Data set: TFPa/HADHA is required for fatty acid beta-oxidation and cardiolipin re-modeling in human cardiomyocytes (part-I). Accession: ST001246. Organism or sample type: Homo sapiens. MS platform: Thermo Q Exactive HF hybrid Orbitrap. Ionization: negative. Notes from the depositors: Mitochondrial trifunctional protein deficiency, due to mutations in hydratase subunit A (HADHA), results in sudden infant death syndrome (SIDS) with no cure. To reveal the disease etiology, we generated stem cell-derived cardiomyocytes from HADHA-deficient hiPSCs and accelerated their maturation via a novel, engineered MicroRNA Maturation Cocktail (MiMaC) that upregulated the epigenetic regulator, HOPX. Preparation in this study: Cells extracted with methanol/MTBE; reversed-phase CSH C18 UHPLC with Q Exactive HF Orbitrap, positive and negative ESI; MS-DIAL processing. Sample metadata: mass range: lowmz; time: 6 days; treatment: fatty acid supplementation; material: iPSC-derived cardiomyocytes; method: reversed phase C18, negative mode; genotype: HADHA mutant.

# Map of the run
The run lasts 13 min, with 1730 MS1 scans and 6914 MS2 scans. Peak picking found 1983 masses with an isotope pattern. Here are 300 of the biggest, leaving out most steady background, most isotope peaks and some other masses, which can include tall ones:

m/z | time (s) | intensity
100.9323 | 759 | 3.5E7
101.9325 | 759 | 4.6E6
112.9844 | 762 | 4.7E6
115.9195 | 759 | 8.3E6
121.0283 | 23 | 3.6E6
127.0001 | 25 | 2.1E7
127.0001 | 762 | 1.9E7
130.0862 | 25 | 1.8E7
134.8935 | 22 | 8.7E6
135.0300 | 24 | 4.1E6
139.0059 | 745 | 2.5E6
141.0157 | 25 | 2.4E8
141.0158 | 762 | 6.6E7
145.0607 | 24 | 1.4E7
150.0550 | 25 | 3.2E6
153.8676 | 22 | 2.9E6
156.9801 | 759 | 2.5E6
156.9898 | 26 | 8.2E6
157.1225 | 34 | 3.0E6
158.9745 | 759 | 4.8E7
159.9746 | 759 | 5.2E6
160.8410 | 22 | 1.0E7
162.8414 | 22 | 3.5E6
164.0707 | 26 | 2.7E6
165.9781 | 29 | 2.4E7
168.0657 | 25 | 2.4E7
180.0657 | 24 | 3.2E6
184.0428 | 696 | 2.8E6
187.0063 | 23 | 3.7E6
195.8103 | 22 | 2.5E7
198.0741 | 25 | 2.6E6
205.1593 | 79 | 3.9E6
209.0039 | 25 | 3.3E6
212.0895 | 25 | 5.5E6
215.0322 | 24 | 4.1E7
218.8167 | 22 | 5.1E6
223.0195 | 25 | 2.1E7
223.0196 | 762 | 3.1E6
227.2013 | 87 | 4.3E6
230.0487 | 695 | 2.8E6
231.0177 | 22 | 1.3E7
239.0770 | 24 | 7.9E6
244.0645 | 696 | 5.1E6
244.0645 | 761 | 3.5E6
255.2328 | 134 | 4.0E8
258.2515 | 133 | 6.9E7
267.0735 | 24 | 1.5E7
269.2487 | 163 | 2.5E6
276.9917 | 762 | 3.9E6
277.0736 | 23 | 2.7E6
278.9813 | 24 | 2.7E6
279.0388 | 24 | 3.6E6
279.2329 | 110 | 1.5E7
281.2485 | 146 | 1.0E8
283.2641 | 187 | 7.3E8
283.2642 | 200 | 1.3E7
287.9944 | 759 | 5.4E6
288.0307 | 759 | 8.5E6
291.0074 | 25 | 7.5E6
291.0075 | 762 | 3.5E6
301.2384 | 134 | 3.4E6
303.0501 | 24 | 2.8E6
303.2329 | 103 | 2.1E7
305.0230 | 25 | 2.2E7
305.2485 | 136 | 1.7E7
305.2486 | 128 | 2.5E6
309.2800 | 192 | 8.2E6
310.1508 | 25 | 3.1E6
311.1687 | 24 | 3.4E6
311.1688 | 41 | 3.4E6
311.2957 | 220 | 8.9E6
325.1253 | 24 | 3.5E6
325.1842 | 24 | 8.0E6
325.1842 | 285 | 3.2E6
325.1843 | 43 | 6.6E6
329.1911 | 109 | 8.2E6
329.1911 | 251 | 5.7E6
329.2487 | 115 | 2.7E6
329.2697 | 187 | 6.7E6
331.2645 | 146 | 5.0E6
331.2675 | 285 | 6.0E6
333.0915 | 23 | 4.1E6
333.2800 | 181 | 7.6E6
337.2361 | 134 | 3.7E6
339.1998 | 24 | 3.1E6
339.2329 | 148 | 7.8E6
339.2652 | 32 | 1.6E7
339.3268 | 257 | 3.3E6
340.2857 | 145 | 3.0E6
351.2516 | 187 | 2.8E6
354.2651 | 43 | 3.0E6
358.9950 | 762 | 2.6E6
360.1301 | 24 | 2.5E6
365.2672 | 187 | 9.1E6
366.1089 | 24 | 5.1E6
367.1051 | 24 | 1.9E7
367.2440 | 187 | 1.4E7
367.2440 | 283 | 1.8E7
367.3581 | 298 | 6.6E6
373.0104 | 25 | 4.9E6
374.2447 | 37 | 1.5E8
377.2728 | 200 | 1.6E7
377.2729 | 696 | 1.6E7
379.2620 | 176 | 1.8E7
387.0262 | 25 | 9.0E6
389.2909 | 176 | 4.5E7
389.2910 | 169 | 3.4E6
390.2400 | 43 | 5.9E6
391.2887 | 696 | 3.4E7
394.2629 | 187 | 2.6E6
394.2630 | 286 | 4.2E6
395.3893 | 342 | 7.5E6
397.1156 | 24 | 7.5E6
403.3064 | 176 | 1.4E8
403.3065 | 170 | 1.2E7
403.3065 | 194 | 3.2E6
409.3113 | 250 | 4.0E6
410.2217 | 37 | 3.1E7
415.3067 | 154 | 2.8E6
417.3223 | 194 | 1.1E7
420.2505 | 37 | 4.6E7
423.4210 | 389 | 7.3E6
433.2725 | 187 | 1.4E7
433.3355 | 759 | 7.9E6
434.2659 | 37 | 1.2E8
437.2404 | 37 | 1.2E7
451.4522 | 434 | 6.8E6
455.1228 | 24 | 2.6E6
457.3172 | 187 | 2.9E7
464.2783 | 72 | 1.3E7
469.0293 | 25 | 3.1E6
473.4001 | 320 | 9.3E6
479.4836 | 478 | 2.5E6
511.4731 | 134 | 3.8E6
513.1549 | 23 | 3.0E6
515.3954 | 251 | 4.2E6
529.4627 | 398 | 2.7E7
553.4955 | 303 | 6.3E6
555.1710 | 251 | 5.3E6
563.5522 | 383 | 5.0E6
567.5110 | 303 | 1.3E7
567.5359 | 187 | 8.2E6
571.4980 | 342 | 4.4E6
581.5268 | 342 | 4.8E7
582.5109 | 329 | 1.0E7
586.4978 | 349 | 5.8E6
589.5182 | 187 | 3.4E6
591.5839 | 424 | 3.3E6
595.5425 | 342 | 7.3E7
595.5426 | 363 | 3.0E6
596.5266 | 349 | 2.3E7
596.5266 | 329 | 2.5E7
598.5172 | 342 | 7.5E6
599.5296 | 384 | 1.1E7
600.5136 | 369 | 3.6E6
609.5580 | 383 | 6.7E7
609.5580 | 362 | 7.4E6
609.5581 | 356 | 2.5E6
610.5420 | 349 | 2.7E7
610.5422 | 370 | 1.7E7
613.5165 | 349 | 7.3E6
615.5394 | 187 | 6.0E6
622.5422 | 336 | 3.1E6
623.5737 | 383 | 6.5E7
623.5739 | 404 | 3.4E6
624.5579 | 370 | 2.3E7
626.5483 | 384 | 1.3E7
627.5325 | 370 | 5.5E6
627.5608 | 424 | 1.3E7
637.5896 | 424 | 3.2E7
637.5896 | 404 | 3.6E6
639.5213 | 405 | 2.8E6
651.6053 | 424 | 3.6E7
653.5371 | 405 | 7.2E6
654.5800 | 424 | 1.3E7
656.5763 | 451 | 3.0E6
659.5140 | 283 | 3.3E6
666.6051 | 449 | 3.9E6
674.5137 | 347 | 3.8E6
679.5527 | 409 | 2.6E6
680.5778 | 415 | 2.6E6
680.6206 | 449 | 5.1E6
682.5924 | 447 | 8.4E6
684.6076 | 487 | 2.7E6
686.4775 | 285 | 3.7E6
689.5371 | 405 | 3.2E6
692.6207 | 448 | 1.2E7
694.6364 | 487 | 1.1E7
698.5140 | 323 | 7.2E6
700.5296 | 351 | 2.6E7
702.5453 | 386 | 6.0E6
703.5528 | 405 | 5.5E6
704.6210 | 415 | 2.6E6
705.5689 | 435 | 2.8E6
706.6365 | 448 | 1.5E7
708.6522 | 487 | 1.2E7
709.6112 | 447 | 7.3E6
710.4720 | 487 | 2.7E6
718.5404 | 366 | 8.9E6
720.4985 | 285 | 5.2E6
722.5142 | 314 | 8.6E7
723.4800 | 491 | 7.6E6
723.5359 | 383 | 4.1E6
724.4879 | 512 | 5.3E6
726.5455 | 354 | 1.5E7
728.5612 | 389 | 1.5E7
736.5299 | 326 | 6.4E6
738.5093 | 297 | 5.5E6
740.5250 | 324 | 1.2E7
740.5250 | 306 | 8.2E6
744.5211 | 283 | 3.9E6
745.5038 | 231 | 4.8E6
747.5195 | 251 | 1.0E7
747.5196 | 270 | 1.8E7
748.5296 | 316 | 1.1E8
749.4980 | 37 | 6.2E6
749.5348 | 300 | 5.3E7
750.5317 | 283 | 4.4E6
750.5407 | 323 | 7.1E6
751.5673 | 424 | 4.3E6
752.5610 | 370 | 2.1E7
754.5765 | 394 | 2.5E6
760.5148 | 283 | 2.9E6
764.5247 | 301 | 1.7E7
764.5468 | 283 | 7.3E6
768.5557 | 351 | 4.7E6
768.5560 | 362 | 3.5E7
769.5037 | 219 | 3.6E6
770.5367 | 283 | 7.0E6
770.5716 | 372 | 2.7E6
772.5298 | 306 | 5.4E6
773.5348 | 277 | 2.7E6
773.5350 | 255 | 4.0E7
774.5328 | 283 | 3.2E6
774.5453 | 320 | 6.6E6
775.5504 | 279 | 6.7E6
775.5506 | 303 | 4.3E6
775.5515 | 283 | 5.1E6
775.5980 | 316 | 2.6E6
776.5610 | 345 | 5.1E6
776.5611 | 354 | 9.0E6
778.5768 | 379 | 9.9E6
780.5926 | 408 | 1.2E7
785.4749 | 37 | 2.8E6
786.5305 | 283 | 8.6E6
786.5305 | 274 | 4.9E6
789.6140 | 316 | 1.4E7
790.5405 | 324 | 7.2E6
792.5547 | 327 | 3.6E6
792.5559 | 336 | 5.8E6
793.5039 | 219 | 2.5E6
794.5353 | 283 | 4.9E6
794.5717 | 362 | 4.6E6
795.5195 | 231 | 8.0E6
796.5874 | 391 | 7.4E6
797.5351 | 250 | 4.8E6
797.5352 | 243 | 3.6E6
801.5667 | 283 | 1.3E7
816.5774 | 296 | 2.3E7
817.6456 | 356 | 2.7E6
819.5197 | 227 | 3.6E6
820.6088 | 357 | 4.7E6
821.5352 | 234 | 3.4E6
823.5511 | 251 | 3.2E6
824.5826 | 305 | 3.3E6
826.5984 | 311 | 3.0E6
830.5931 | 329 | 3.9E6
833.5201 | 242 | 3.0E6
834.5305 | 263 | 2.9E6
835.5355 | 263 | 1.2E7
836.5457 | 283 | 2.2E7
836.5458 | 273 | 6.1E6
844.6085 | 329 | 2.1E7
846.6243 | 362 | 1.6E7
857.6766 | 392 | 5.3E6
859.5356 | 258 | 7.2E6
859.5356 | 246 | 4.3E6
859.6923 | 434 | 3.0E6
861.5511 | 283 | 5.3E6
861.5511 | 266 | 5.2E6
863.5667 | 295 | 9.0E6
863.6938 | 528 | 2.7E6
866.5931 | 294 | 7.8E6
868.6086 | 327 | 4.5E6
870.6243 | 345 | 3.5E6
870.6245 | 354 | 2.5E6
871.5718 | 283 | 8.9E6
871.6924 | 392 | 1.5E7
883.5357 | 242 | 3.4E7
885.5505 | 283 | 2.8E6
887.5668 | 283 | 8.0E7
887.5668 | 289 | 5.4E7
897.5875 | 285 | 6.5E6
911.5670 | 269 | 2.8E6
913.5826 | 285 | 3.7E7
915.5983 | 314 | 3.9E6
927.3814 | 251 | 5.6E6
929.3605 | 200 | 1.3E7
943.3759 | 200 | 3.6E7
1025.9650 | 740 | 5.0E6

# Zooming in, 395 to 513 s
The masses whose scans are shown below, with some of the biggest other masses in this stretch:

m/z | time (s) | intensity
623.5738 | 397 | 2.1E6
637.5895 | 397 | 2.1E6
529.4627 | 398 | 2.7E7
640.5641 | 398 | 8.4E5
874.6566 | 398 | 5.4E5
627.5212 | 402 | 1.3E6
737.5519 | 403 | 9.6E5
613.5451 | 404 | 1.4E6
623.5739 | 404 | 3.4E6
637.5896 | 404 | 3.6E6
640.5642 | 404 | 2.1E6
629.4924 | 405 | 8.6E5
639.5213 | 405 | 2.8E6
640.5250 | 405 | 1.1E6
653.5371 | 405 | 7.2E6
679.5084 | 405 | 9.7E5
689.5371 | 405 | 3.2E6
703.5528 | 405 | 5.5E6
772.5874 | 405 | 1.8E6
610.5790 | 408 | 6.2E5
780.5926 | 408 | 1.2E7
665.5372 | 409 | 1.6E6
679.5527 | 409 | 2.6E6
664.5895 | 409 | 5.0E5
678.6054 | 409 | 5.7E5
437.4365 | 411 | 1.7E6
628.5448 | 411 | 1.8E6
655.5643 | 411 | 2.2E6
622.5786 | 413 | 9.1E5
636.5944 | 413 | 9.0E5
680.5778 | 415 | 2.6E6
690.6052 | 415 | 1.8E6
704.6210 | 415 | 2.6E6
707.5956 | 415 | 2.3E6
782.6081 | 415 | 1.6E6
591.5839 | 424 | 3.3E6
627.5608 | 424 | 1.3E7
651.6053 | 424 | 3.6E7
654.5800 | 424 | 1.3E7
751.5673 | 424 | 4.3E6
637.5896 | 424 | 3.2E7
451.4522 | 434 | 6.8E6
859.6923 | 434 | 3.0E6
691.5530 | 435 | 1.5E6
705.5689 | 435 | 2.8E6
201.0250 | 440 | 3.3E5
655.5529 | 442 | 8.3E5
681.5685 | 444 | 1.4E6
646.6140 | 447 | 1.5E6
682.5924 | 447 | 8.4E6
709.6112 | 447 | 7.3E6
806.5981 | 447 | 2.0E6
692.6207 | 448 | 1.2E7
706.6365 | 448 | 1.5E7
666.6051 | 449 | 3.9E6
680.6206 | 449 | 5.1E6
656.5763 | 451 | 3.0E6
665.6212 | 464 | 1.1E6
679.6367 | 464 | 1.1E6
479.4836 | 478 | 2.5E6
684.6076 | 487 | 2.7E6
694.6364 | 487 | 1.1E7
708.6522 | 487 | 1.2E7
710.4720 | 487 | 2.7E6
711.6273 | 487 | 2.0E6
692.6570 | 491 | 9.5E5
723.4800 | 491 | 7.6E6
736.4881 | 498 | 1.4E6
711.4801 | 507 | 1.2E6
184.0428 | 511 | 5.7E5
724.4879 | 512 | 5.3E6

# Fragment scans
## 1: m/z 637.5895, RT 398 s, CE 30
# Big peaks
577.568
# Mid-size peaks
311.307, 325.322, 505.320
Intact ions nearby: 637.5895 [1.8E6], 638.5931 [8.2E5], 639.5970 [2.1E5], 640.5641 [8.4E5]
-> Ion formula C39H77N2O4-; adduct and structure open. Estimated probability 0.99.
Fragment ions: 311.307: C19H39N2O- | 325.322: C20H41N2O- | 577.568: C37H73N2O2-

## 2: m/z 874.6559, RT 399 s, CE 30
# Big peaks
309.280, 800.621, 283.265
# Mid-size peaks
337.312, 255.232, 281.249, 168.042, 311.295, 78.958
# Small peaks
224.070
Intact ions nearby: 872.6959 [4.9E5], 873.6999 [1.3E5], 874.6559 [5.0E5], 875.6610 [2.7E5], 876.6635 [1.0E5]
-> phosphatidylcholine; PC 38:1; C46H90NO8P; [M+CH3COO]-. Sum composition; the individual chains are not resolved.
Fragment ions: 168.042: C4H11NO4P- | 255.232: C16H31O2- | 281.249: C18H33O2- | 283.265: C18H35O2- | 309.280: C20H37O2- | 311.295: C20H39O2-

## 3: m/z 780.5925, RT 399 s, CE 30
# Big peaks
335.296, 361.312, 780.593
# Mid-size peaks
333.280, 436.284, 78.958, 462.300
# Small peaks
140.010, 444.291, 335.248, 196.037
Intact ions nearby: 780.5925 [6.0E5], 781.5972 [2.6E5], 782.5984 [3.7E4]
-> C45H83NO7P-; most likely C45H84NO7P as [M-H]-. No structure assigned. Estimated probability 0.97.
Fragment ions: 333.280: C22H37O2- | 335.296: C22H39O2- | 361.312: C24H41O2- | 436.284: C21H43NO6P- | 462.300: C23H45NO6P- | 780.593: C45H83NO7P- (precursor)

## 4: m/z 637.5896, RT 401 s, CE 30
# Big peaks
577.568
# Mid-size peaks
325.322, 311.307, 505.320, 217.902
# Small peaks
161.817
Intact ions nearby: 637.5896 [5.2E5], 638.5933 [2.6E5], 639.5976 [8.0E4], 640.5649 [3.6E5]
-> Ion formula C39H77N2O4-; adduct and structure open. Estimated probability 0.99.
Fragment ions: 311.307: C19H39N2O- | 325.322: C20H41N2O- | 577.568: C37H73N2O2-

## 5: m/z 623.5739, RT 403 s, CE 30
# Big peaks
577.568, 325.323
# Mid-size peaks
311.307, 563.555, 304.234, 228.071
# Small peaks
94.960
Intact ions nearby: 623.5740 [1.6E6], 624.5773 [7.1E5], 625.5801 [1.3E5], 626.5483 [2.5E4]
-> Appears at about the same time as scan 4, and together they fit one molecule, C37H74N2O2, as [M+CH3COO]- there and [M+HCOO]- here. So this ion is probably C38H75N2O4-.
Fragment ions: 311.307: C19H39N2O- | 325.323: C20H41N2O- | 577.568: C37H73N2O2-

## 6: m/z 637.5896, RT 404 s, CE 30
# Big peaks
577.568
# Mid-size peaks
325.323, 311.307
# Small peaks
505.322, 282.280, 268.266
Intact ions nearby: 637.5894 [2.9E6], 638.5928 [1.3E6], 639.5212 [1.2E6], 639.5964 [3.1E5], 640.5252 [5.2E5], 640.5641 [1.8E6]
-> Ion formula C39H77N2O4-; adduct and structure open. Estimated probability 0.99.
Fragment ions: 311.307: C19H39N2O- | 325.323: C20H41N2O- | 577.568: C37H73N2O2-

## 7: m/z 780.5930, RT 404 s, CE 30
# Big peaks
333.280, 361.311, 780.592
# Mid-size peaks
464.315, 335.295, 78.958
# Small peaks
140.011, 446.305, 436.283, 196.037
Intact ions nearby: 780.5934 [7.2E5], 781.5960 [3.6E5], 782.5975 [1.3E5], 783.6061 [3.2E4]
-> Ion formula C45H83NO7P-; adduct and structure open. Estimated probability 0.97.
Fragment ions: 333.280: C22H37O2- | 335.295: C22H39O2- | 361.311: C24H41O2- | 464.315: C23H47NO6P- | 780.592: C45H83NO7P- (precursor)

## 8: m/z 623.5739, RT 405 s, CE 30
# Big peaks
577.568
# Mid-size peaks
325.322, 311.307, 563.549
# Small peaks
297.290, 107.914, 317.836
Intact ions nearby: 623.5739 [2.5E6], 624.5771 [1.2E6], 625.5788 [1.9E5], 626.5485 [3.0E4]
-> Comes out with scan 4, and the two masses fit one molecule, C37H74N2O2, as [M+CH3COO]- there and [M+HCOO]- here. The ion is then C38H75N2O4-.
Fragment ions: 311.307: C19H39N2O- | 325.322: C20H41N2O- | 577.568: C37H73N2O2-

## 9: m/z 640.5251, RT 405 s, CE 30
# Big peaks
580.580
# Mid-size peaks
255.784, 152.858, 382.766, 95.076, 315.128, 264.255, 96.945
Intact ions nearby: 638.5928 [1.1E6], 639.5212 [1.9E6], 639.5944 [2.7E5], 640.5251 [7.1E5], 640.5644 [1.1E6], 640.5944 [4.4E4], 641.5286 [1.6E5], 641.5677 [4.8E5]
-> Likely inorganic or metal-containing ion. Estimated probability 0.65. The spectrum may be mixed.

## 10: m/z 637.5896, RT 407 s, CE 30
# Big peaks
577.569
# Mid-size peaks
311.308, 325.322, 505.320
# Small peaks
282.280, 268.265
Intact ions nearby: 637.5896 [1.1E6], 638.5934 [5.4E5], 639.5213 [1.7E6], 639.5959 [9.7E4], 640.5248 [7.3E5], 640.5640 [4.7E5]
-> Ion formula C39H77N2O4-; adduct and structure open. Estimated probability 0.99. Likely class: Fatty Acyls.
Fragment ions: 311.308: C19H39N2O- | 325.322: C20H41N2O- | 577.569: C37H73N2O2-

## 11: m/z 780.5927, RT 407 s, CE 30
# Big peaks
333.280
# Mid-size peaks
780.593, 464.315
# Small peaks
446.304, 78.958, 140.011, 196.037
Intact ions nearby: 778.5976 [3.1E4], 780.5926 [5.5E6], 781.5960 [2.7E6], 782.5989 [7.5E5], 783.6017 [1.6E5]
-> C45H83NO7P-; most likely C45H84NO7P as [M-H]-. No structure assigned. Estimated probability 0.99.
Fragment ions: 333.280: C22H37O2- | 446.304: C23H45NO5P- | 464.315: C23H47NO6P- | 780.593: C45H83NO7P- (precursor)

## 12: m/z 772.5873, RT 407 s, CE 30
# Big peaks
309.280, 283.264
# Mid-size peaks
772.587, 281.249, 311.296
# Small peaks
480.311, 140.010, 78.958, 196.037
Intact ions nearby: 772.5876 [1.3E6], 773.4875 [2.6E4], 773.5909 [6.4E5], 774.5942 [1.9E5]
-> [M-H]- of PE 18:0_20:1, C43H84NO8P (rule-based lipid annotation).
Fragment ions: 281.249: C18H33O2- | 283.264: C18H35O2- | 309.280: C20H37O2- | 311.296: C20H39O2- | 480.311: C23H47NO7P- | 772.587: C43H83NO8P- (precursor)

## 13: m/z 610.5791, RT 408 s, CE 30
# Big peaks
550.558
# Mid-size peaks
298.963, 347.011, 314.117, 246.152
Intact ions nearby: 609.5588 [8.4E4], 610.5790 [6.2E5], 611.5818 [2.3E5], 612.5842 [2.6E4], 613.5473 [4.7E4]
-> Ion formula C38H76NO4-; adduct and structure open. Estimated probability 0.95. Likely class: Sphingolipids.
Fragment ions: 550.558: C36H72NO2-

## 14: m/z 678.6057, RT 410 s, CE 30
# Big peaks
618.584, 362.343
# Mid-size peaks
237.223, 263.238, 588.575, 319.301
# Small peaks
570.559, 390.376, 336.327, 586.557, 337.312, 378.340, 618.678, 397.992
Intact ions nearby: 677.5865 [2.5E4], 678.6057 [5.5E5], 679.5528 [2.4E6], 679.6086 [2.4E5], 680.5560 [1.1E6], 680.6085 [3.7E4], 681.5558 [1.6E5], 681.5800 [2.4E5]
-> Tentatively the lipid Cer 40:2;O2 (C40H77NO3, [M+CH3COO]-). Estimated probability 0.59.
Fragment ions: 237.223: C16H29O- | 263.238: C18H31O- | 319.301: C22H39O- | 362.343: C24H44NO- | 618.584: C40H76NO3-

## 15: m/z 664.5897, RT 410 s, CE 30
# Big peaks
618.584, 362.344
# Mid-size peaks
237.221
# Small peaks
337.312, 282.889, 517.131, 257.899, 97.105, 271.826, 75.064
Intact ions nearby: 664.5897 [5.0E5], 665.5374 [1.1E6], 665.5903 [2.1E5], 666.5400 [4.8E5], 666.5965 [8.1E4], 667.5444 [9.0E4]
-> Elutes with scan 14, and the two masses fit one molecule, C40H77NO3, as [M+CH3COO]- there and [M+HCOO]- here. So this ion is probably C41H78NO5-.
Fragment ions: 337.312: C22H41O2- | 618.584: C40H76NO3-

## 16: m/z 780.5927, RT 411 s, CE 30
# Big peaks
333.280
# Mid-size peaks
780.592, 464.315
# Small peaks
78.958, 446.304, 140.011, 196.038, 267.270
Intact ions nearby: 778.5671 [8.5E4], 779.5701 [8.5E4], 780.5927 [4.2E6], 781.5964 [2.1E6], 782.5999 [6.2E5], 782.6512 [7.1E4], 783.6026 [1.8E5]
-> C45H83NO7P-; most likely C45H84NO7P as [M-H]-. No structure assigned. Estimated probability 0.99.
Fragment ions: 333.280: C22H37O2- | 464.315: C23H47NO6P- | 780.592: C45H83NO7P- (precursor)

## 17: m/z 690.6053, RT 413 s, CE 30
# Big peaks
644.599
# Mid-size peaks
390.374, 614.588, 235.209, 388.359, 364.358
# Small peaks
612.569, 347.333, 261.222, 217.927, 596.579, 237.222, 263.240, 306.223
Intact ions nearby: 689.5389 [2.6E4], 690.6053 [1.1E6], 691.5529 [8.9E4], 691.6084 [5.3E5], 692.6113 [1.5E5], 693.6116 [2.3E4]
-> Ion formula C43H80NO5-; adduct and structure open. Estimated probability 1.00.
Fragment ions: 261.222: C18H29O- | 364.358: C24H46NO- | 388.359: C26H46NO- | 390.374: C26H48NO- | 614.588: C41H76NO2- | 644.599: C42H78NO3-

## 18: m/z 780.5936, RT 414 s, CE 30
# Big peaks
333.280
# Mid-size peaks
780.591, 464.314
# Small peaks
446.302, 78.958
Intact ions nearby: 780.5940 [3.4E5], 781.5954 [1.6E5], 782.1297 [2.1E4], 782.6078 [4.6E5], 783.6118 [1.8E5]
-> C45H83NO7P-; most likely C45H84NO7P as [M-H]-. No structure assigned. Estimated probability 0.99.
Fragment ions: 333.280: C22H37O2- | 464.314: C23H47NO6P- | 780.591: C45H83NO7P- (precursor)

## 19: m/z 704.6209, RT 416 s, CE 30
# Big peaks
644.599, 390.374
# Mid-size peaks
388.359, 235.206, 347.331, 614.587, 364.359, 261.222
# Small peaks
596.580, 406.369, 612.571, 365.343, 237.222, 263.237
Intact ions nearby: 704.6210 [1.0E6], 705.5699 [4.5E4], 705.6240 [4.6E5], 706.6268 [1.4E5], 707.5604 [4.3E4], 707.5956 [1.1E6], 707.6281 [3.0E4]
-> Comes out with scan 17, and the two masses fit one molecule, C42H79NO3, as [M+HCOO]- there and [M+CH3COO]- here. Tentatively the lipid Cer 42:3;O2 (C42H79NO3, [M+CH3COO]-). Estimated probability 0.61.
Fragment ions: 235.206: C16H27O- | 261.222: C18H29O- | 347.331: C24H43O- | 364.359: C24H46NO- | 388.359: C26H46NO- | 390.374: C26H48NO- | 406.369: C26H48NO2- | 612.571: C41H74NO2- | 614.587: C41H76NO2- | 644.599: C42H78NO3-

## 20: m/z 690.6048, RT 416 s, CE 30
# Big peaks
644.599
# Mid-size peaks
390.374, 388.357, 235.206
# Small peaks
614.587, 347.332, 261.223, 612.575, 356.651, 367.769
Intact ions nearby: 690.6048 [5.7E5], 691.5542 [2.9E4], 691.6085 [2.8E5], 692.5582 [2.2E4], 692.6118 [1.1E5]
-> Comes out with scan 19, and together they fit one molecule, C42H79NO3, as [M+CH3COO]- there and [M+HCOO]- here. The ion is then C43H80NO5-.
Fragment ions: 235.206: C16H27O- | 390.374: C26H48NO- | 614.587: C41H76NO2- | 644.599: C42H78NO3-

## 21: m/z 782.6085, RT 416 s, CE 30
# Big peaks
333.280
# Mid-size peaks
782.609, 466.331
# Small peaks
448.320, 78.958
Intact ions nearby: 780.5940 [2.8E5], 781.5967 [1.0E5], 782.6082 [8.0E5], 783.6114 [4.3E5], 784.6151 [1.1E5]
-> C45H85NO7P-; most likely C45H86NO7P as [M-H]-. No structure assigned. Estimated probability 0.99. Likely class: Glycerophospholipids.
Fragment ions: 333.280: C22H37O2- | 448.320: C23H47NO5P- | 466.331: C23H49NO6P- | 782.609: C45H85NO7P- (precursor)

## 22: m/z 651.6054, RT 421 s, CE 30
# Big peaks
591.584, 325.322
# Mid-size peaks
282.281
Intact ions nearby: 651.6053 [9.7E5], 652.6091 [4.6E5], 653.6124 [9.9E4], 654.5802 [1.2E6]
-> C40H79N2O4-; most likely C38H76N2O2 as [M+CH3COO]-. No structure assigned. Estimated probability 0.98.
Chance of each structure for C38H76N2O2 [M+CH3COO]-: 0.46 CCCCCCCCCCCCCCCCCC(=O)NCCNC(=O)CCCCCCCCCCCCCCCCC | 0.04 CCCCCCCCCCCCCCCC(C)C(=O)NCCNC(=O)C(C)CCCCCCCCCCCCCCC | 0.50 something else
Fragment ions: 282.281: C18H36NO- | 325.322: C20H41N2O- | 591.584: C38H75N2O2-

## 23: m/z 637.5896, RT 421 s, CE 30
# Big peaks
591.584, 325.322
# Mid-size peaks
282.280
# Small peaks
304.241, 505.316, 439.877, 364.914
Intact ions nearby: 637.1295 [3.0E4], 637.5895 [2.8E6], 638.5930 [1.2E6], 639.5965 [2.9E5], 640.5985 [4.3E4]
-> Comes out with scan 22, and together they fit one molecule, C38H76N2O2, as [M+CH3COO]- there and [M+HCOO]- here. That would make the ion C39H77N2O4-.
Fragment ions: 282.280: C18H36NO- | 325.322: C20H41N2O- | 591.584: C38H75N2O2-

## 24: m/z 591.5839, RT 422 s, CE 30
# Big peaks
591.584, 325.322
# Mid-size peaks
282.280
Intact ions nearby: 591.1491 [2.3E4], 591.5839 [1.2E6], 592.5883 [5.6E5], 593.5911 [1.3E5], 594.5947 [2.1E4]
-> Comes out with scan 22, and together they fit one molecule, C38H76N2O2, as [M+CH3COO]- there and [M-H]- here. That would make the ion C38H75N2O2-.
Chance of each structure for C38H76N2O2 [M-H]-: 0.46 CCCCCCCCCCCCCCCCCC(=O)NCCNC(=O)CCCCCCCCCCCCCCCCC | 0.54 something else
Fragment ions: 282.280: C18H36NO- | 325.322: C20H41N2O- | 591.584: C38H75N2O2- (precursor)

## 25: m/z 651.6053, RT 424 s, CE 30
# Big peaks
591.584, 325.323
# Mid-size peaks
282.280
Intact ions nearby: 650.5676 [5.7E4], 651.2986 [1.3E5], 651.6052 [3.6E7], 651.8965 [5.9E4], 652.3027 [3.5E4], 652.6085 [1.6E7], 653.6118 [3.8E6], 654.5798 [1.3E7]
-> C40H79N2O4-; most likely C38H76N2O2 as [M+CH3COO]-. No structure assigned. Estimated probability 0.98.
Chance of each structure for C38H76N2O2 [M+CH3COO]-: 0.46 CCCCCCCCCCCCCCCCCC(=O)NCCNC(=O)CCCCCCCCCCCCCCCCC | 0.04 CCCCCCCCCCCCCCCC(C)C(=O)NCCNC(=O)C(C)CCCCCCCCCCCCCCC | 0.50 something else
Fragment ions: 282.280: C18H36NO- | 325.323: C20H41N2O- | 591.584: C38H75N2O2-

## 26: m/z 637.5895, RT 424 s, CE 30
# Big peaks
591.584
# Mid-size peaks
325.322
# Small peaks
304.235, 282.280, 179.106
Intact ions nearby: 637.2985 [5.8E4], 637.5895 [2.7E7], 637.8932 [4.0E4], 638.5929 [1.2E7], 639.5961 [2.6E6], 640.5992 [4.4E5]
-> Appears at about the same time as scan 22, and the two masses fit one molecule, C38H76N2O2, as [M+CH3COO]- there and [M+HCOO]- here. That would make the ion C39H77N2O4-.
Fragment ions: 325.322: C20H41N2O- | 591.584: C38H75N2O2-

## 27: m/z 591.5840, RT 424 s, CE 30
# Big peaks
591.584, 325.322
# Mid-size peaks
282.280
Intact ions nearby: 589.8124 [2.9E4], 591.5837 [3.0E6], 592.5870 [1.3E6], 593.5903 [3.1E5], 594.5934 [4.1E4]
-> Appears at about the same time as scan 22, and together they fit one molecule, C38H76N2O2, as [M+CH3COO]- there and [M-H]- here. The ion is then C38H75N2O2-.
Chance of each structure for C38H76N2O2 [M-H]-: 0.46 CCCCCCCCCCCCCCCCCC(=O)NCCNC(=O)CCCCCCCCCCCCCCCCC | 0.54 something else
Fragment ions: 282.280: C18H36NO- | 325.322: C20H41N2O- | 591.584: C38H75N2O2- (precursor)

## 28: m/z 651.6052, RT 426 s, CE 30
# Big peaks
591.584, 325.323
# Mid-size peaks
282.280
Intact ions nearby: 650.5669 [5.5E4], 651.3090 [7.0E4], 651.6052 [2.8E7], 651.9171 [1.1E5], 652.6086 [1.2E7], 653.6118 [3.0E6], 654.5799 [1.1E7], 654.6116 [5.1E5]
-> C40H79N2O4-; most likely C38H76N2O2 as [M+CH3COO]-. No structure assigned. Estimated probability 0.98. Likely class: Fatty Acyls.
Chance of each structure for C38H76N2O2 [M+CH3COO]-: 0.46 CCCCCCCCCCCCCCCCCC(=O)NCCNC(=O)CCCCCCCCCCCCCCCCC | 0.04 CCCCCCCCCCCCCCCC(C)C(=O)NCCNC(=O)C(C)CCCCCCCCCCCCCCC | 0.50 something else
Fragment ions: 282.280: C18H36NO- | 325.323: C20H41N2O- | 591.584: C38H75N2O2-

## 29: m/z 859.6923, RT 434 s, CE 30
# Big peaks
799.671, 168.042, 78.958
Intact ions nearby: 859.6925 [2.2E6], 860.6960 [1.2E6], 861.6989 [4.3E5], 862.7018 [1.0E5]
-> Level 3: SM 42:1;O2 | C47H95N2O6P | [M+HCOO]-.
Fragment ions: 168.042: C4H11NO4P- | 799.671: C46H92N2O6P-

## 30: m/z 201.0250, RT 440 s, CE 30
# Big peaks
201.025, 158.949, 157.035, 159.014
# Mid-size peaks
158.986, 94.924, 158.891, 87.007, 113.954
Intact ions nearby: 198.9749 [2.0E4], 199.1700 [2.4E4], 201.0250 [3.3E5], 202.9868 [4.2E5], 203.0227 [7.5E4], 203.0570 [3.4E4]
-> Likely inorganic or metal-containing ion. Estimated probability 0.80.

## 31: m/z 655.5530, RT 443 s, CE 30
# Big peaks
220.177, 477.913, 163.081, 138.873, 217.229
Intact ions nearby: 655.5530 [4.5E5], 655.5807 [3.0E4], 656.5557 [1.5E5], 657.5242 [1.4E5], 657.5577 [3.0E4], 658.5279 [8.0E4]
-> Tentative composition C39H75O7-. Much of the strong signal is not assigned to this ion.

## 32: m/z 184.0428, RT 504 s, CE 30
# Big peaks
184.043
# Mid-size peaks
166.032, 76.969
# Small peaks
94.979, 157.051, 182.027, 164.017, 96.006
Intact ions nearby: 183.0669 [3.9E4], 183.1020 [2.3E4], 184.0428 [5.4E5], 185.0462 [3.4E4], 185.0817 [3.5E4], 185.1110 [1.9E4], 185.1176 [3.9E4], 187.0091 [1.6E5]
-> Mass differences fit H2O to 166.032. No formula scored well. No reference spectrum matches.

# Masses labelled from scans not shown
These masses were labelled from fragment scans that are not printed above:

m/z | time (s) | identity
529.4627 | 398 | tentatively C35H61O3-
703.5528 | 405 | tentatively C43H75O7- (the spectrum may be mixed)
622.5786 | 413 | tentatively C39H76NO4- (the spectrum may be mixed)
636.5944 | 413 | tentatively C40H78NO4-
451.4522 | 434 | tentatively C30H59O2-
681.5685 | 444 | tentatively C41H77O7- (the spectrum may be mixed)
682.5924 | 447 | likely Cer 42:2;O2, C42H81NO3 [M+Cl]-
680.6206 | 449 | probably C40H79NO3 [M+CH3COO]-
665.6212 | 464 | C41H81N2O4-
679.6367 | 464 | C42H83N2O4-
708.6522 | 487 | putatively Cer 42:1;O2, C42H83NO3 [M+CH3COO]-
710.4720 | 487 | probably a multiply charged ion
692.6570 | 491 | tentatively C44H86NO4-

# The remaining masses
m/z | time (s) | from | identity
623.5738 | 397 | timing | probably [M+HCOO]- of the molecule that gives 637.5895 (C37H74N2O2)
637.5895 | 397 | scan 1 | C39H77N2O4-, which with 623.5738 and 640.5641 fits [M+CH3COO]- of C37H74N2O2
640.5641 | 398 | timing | probably [M+NO3]- of the molecule that gives 637.5895 (C37H74N2O2)
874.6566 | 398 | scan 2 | PC 38:1, C46H90NO8P [M+CH3COO]-
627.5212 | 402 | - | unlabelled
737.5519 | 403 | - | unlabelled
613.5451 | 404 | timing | probably [M+Cl]- of the molecule that gives 637.5896 (C37H74N2O2)
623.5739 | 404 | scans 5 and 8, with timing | probably [M+HCOO]- of the molecule that gives 637.5896 (C37H74N2O2)
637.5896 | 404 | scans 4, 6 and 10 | C39H77N2O4-, which with 623.5739, 613.5451 and 640.5642 fits [M+CH3COO]- of C37H74N2O2
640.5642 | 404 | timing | probably [M+NO3]- of the molecule that gives 637.5896 (C37H74N2O2)
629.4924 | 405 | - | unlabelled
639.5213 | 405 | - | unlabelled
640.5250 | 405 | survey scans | probably an isotope peak of 639.5213
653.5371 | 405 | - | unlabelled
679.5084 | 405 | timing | probably [M+Cl]- of the molecule that gives 703.5528 (tentatively C41H72O5)
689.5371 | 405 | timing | probably [M+HCOO]- of the molecule that gives 703.5528 (tentatively C41H72O5)
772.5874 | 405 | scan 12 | PE 18:0_20:1, C43H84NO8P [M-H]-
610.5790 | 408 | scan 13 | C38H76NO4-
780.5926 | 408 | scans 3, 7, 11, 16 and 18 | probably C45H84NO7P [M-H]-
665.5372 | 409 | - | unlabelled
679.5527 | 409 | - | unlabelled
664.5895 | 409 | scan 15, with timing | probably [M+HCOO]- of the molecule that gives 678.6054 (tentatively Cer 40:2;O2)
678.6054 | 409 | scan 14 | tentatively Cer 40:2;O2, C40H77NO3 [M+CH3COO]-
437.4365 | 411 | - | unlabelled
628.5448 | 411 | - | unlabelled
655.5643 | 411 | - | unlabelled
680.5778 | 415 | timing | probably [M+Cl]- of the molecule that gives 704.6210 (tentatively Cer 42:3;O2)
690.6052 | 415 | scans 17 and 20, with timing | probably [M+HCOO]- of the molecule that gives 704.6210 (tentatively Cer 42:3;O2)
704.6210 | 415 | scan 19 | tentatively Cer 42:3;O2, C42H79NO3 [M+CH3COO]-
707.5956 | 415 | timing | probably [M+NO3]- of the molecule that gives 704.6210 (tentatively Cer 42:3;O2)
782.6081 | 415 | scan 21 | probably C45H86NO7P [M-H]-
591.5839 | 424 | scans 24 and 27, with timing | probably [M-H]- of the molecule that gives 651.6053 (C38H76N2O2)
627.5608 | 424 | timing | probably [M+Cl]- of the molecule that gives 651.6053 (C38H76N2O2)
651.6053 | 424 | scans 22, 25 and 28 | probably C38H76N2O2 [M+CH3COO]-
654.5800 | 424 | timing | probably [M+NO3]- of the molecule that gives 651.6053 (C38H76N2O2)
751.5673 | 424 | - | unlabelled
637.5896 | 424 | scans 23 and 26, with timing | probably [M+HCOO]- of the molecule that gives 651.6053 (C38H76N2O2)
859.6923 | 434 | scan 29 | SM 42:1;O2, C47H95N2O6P [M+HCOO]-
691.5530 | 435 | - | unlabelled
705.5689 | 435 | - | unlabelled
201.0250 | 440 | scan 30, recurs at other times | probably an inorganic or metal-containing ion (perhaps background, or a peak's tail)
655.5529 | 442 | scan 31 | tentatively C39H75O7- (the spectrum may be mixed)
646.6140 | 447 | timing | probably [M-H]- of the molecule that gives 682.5924 (likely Cer 42:2;O2)
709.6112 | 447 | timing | probably [M+NO3]- of the molecule that gives 682.5924 (likely Cer 42:2;O2)
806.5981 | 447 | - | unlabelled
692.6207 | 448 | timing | probably [M+HCOO]- of the molecule that gives 682.5924 (likely Cer 42:2;O2)
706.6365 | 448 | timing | probably [M+CH3COO]- of the molecule that gives 682.5924 (likely Cer 42:2;O2)
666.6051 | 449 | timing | probably [M+HCOO]- of the molecule that gives 680.6206 (C40H79NO3)
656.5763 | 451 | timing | probably [M+Cl]- of the molecule that gives 680.6206 (C40H79NO3)
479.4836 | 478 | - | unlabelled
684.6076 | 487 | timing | probably [M+Cl]- of the molecule that gives 708.6522 (putatively Cer 42:1;O2)
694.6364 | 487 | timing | probably [M+HCOO]- of the molecule that gives 708.6522 (putatively Cer 42:1;O2)
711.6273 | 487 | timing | probably [M+NO3]- of the molecule that gives 708.6522 (putatively Cer 42:1;O2)
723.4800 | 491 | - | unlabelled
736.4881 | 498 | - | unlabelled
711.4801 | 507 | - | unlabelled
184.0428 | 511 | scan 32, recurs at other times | unlabelled (perhaps background, or a peak's tail)
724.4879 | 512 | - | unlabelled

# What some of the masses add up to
- At 397 s, 3 masses probably come from one molecule, C37H74N2O2: 637.5895 [M+CH3COO]-, 623.5738 [M+HCOO]- and 640.5641 [M+NO3]-.
- At 404 s, 4 masses probably come from one molecule, C37H74N2O2: 637.5896 [M+CH3COO]-, 623.5739 [M+HCOO]-, 613.5451 [M+Cl]- and 640.5642 [M+NO3]-.
- At 405 s, 3 masses probably come from one molecule, C41H72O5: 703.5528 [M+CH3COO]-, 689.5371 [M+HCOO]- and 679.5084 [M+Cl]-.
- At 409 s, 2 masses probably come from one molecule, tentatively Cer 40:2;O2 (C40H77NO3): 678.6054 [M+CH3COO]- and 664.5895 [M+HCOO]-.
- At 415 s, 4 masses probably come from one molecule, tentatively Cer 42:3;O2 (C42H79NO3): 704.6210 [M+CH3COO]-, 690.6052 [M+HCOO]-, 680.5778 [M+Cl]- and 707.5956 [M+NO3]-.
- At 424 s, 5 masses probably come from one molecule, C38H76N2O2: 651.6053 [M+CH3COO]-, 591.5839 [M-H]-, 637.5896 [M+HCOO]-, 627.5608 [M+Cl]- and 654.5800 [M+NO3]-.
- At 447 s, 5 masses probably come from one molecule, likely Cer 42:2;O2 (C42H81NO3): 682.5924 [M+Cl]-, 646.6140 [M-H]-, 692.6207 [M+HCOO]-, 706.6365 [M+CH3COO]- and 709.6112 [M+NO3]-.
- At 449 s, 3 masses probably come from one molecule, C40H79NO3: 680.6206 [M+CH3COO]-, 666.6051 [M+HCOO]- and 656.5763 [M+Cl]-.
- At 487 s, 4 masses probably come from one molecule, putatively Cer 42:1;O2 (C42H83NO3): 708.6522 [M+CH3COO]-, 694.6364 [M+HCOO]-, 684.6076 [M+Cl]- and 711.6273 [M+NO3]-.